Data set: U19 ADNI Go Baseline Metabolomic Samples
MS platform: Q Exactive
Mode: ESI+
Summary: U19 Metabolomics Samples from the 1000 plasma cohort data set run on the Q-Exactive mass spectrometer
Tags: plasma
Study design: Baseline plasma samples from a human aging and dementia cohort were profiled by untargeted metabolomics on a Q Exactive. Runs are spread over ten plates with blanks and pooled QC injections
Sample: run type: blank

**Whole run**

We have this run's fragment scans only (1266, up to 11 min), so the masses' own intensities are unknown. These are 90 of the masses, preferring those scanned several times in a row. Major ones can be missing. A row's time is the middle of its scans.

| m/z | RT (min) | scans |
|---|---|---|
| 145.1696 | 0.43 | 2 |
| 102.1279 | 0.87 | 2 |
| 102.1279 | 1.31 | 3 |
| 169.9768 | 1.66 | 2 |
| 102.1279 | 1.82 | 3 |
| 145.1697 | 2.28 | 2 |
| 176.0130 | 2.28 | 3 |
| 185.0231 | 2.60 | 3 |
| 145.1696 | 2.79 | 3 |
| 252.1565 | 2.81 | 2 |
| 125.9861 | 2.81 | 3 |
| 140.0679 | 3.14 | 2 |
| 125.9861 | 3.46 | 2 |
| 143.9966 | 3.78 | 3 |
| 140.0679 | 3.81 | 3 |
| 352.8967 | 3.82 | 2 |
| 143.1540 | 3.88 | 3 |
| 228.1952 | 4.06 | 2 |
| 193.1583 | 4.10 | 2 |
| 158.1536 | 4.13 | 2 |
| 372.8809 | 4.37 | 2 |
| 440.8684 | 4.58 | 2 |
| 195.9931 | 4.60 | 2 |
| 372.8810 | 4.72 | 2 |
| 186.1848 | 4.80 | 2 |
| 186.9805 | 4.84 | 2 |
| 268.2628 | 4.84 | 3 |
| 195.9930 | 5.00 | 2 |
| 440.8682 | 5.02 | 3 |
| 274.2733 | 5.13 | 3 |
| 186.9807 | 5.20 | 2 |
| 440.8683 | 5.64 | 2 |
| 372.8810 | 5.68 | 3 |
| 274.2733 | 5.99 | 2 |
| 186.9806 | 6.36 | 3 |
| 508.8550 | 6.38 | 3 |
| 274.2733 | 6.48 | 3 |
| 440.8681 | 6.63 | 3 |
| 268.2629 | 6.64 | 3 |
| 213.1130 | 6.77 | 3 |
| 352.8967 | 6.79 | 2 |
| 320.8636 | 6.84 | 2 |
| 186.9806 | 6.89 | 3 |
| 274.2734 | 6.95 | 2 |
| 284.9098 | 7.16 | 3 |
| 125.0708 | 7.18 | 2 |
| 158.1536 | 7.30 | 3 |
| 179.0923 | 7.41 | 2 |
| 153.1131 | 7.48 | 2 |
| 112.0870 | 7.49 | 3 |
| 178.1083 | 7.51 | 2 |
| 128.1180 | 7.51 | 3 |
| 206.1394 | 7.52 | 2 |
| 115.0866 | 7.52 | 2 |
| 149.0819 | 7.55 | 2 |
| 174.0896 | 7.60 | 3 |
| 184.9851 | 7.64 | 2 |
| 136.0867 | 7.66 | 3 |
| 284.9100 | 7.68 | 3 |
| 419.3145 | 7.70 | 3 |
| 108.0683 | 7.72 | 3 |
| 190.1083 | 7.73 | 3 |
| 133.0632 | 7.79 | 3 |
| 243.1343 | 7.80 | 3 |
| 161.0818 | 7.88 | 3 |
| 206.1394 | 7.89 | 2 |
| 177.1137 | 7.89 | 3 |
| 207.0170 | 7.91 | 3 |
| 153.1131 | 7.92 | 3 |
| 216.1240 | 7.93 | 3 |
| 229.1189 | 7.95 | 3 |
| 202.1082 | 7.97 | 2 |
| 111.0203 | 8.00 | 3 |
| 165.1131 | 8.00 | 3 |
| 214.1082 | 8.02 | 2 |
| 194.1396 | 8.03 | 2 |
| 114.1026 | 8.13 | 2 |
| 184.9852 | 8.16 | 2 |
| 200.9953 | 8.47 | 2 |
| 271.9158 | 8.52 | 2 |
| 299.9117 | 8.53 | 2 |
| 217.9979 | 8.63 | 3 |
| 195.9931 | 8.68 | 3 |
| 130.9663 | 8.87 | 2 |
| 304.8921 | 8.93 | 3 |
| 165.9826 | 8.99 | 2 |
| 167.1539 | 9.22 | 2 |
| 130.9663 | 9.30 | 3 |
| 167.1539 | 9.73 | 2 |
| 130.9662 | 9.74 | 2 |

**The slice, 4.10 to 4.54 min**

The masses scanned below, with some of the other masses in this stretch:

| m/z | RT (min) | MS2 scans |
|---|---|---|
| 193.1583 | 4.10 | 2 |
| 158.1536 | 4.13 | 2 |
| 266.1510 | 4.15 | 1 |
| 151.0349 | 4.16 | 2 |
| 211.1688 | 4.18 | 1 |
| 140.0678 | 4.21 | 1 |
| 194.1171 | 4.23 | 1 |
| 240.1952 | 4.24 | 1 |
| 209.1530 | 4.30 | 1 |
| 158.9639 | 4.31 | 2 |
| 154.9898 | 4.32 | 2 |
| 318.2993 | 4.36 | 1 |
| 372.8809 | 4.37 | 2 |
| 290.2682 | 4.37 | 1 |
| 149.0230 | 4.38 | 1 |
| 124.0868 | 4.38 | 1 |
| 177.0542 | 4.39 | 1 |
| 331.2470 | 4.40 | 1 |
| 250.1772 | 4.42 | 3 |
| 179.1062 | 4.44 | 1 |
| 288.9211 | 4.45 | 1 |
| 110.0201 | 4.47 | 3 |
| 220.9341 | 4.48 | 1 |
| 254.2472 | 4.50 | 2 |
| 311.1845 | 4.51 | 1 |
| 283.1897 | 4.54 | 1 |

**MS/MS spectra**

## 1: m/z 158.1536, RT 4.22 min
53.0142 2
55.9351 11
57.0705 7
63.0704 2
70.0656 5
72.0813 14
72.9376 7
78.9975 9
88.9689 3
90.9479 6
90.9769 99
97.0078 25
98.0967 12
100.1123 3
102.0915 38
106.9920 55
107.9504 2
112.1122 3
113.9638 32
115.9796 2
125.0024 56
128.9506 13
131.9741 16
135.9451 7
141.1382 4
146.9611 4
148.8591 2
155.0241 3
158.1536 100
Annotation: Precursor loses C4H8 to 102.0915. The ion is C9H20NO+. Some main peaks are unassigned, so the spectrum may be mixed.

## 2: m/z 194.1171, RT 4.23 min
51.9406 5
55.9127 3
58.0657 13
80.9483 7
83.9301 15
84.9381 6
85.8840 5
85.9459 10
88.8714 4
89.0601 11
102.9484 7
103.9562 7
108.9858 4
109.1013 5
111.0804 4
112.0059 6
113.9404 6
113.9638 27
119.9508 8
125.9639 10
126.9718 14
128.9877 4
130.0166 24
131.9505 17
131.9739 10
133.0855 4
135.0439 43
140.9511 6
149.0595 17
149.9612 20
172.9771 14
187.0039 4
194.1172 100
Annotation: Precursor loses C2H7N to 149.0595, C3H9N to 135.0439. The ion is C11H16NO2+. This scan alone may not settle the call.

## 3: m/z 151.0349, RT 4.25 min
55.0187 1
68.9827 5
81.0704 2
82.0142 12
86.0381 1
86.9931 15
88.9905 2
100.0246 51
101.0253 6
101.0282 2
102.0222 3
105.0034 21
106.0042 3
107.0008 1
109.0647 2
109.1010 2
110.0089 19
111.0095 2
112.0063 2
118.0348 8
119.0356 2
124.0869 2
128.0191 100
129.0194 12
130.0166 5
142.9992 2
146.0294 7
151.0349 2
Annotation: Probably not a sample metabolite as such: magnesium adduct ion, MgC5H7N2O2+.

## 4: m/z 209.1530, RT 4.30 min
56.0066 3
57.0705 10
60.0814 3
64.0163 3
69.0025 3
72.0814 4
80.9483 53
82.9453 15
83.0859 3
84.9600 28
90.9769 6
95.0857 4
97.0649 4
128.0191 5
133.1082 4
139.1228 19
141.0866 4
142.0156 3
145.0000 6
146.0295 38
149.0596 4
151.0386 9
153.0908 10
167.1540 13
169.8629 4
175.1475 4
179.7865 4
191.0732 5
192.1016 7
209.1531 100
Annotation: Precursor loses C4H8 to 153.0908. The ion is C13H21O2+. This scan alone may not settle the call. Some main peaks are unassigned, so the spectrum may be mixed.

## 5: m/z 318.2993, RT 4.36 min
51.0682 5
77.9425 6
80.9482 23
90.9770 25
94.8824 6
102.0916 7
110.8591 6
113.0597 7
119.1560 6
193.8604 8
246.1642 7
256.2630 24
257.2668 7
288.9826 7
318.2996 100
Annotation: Best ion formula, uncertain: C18H40NO3+. This scan alone may not settle the call.

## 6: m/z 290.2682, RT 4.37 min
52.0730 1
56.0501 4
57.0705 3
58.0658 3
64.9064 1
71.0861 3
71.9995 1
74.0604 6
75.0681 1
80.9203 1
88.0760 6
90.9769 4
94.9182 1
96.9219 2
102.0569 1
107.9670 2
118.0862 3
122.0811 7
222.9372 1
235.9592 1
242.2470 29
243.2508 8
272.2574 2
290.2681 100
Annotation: C16H36NO3+; most likely C16H35NO3 as [M+H]+. No structure assigned. Class: Organonitrogen compounds.
Candidates for C16H35NO3 [M+H]+, with the chance of each:
  49% N,N-bis(2-hydroxyethyl)dodecan-1-amine oxide, CCCCCCCCCCCC[N+]([O-])(CCO)CCO
  51% something else

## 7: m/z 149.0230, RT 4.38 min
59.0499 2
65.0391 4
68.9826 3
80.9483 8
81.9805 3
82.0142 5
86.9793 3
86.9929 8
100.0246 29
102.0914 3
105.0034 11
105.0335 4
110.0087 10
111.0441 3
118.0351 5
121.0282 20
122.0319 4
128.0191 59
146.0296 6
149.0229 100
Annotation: Precursor loses CO to 121.0282. The ion is C8H5O3+.

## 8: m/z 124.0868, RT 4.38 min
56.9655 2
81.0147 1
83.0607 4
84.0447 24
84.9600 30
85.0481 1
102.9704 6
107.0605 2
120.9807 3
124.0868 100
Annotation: Best ion formula, uncertain: C6H10N3+. The call may need more than this one scan.

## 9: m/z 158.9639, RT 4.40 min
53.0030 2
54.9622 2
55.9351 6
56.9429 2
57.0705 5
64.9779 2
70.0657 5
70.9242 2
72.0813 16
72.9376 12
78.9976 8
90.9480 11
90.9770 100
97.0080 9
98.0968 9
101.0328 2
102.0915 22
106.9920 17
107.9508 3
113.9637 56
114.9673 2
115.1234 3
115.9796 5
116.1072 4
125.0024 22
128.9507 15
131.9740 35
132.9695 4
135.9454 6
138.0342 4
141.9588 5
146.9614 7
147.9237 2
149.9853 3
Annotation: Likely salt cluster ion.

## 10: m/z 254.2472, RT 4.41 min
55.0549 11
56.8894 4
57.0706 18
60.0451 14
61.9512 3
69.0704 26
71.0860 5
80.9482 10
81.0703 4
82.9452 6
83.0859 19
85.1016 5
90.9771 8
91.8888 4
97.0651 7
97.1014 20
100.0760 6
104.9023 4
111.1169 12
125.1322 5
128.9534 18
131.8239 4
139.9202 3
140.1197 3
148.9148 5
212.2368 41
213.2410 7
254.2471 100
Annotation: Precursor loses C2H2O to 212.2368. C16H32NO+; most likely C16H31NO as [M+H]+. No structure assigned.

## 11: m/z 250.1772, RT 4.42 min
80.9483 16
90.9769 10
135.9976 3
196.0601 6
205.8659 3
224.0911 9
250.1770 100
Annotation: The ion is C13H25NNaO2+. This ion alone may not settle the call.

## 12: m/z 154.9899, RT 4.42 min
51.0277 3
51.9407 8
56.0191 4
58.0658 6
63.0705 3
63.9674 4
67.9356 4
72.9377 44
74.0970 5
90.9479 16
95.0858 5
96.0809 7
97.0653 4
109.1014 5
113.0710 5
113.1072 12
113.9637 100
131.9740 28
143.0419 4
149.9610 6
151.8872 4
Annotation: Likely inorganic or metal-containing ion.

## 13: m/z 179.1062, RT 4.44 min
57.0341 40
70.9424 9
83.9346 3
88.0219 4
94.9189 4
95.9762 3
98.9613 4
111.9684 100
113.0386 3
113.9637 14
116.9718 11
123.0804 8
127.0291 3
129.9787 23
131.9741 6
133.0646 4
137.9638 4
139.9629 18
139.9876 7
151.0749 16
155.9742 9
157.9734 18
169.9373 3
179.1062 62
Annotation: Precursor loses C2H4 to 151.0749. The ion is C11H15O2+. This scan alone may not settle the call. Some main peaks are unassigned, so the spectrum may be mixed.

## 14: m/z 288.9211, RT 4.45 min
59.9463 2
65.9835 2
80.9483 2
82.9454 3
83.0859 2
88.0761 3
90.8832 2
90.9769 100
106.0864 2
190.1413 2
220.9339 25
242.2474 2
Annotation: Likely inorganic or metal-containing ion.

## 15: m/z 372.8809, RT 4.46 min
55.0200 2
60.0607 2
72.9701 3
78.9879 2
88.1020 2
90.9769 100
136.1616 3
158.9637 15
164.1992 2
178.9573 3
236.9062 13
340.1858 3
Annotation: Likely inorganic or metal-containing ion.

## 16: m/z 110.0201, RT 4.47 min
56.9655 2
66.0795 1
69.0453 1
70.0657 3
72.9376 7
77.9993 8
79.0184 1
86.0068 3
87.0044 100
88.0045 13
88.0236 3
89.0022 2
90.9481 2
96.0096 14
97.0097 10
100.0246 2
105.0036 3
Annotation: Likely inorganic or metal-containing ion. This scan alone may not settle the call.

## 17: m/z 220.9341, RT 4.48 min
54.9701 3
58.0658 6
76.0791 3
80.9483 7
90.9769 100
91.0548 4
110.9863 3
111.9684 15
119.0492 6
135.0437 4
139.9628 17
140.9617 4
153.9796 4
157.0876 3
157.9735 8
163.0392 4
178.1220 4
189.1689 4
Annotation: Likely inorganic or metal-containing ion.

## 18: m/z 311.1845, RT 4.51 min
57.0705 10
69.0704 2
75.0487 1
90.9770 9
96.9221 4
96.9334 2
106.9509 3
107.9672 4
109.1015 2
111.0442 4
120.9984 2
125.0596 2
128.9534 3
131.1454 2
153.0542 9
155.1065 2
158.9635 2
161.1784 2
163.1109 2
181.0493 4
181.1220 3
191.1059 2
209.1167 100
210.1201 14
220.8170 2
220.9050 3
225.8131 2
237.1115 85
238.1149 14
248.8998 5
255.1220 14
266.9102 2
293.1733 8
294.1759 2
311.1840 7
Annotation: Precursor loses C4H8 to 255.1220. C17H27O5+; most likely C17H26O5 as [M+H]+. No structure assigned.

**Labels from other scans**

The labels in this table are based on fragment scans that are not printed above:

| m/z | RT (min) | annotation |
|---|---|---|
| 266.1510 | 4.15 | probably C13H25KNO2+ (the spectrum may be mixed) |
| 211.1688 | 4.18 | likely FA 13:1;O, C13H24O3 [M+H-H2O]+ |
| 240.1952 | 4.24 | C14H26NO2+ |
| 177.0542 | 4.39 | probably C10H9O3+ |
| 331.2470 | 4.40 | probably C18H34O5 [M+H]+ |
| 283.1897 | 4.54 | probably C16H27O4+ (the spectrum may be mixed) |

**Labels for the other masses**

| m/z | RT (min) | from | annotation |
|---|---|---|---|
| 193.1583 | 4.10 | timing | probably [M+H-2H2O]+ of the molecule that gives 211.1688 (likely FA 13:1;O) |
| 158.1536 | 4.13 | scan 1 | probably C9H20NO+ (the spectrum may be mixed) |
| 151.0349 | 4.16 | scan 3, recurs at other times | probably a magnesium adduct ion (perhaps background, or a peak's tail) |
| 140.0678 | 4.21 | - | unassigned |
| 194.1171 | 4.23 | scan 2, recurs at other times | probably C11H16NO2+ (perhaps background, or a peak's tail) |
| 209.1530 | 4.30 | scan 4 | probably C13H21O2+ (the spectrum may be mixed) |
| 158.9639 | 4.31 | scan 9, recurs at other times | probably a salt cluster ion (perhaps background, or a peak's tail) |
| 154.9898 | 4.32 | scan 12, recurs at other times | probably an inorganic or metal-containing ion (perhaps background, or a peak's tail) |
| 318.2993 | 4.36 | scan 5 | tentatively C18H40NO3+ |
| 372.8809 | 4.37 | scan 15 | probably an inorganic or metal-containing ion |
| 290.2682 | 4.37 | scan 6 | probably C16H35NO3 [M+H]+ |
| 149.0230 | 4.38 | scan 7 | probably C8H5O3+ |
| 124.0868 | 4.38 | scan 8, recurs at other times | tentatively C6H10N3+ (perhaps background, or a peak's tail) |
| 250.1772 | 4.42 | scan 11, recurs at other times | probably C13H25NNaO2+ (perhaps background, or a peak's tail) |
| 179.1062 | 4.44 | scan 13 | probably C11H15O2+ (the spectrum may be mixed) |
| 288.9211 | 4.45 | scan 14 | probably an inorganic or metal-containing ion |
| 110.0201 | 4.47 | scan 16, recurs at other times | probably an inorganic or metal-containing ion (perhaps background, or a peak's tail) |
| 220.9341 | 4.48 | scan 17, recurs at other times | probably an inorganic or metal-containing ion (perhaps background, or a peak's tail) |
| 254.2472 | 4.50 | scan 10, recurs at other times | probably C16H31NO [M+H]+ (perhaps background, or a peak's tail) |
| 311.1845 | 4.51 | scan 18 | probably C17H26O5 [M+H]+ |

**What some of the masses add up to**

- At 4.18 min, 2 masses probably come from one molecule, likely FA 13:1;O (C13H24O3): 211.1688 [M+H-H2O]+ and 193.1583 [M+H-2H2O]+.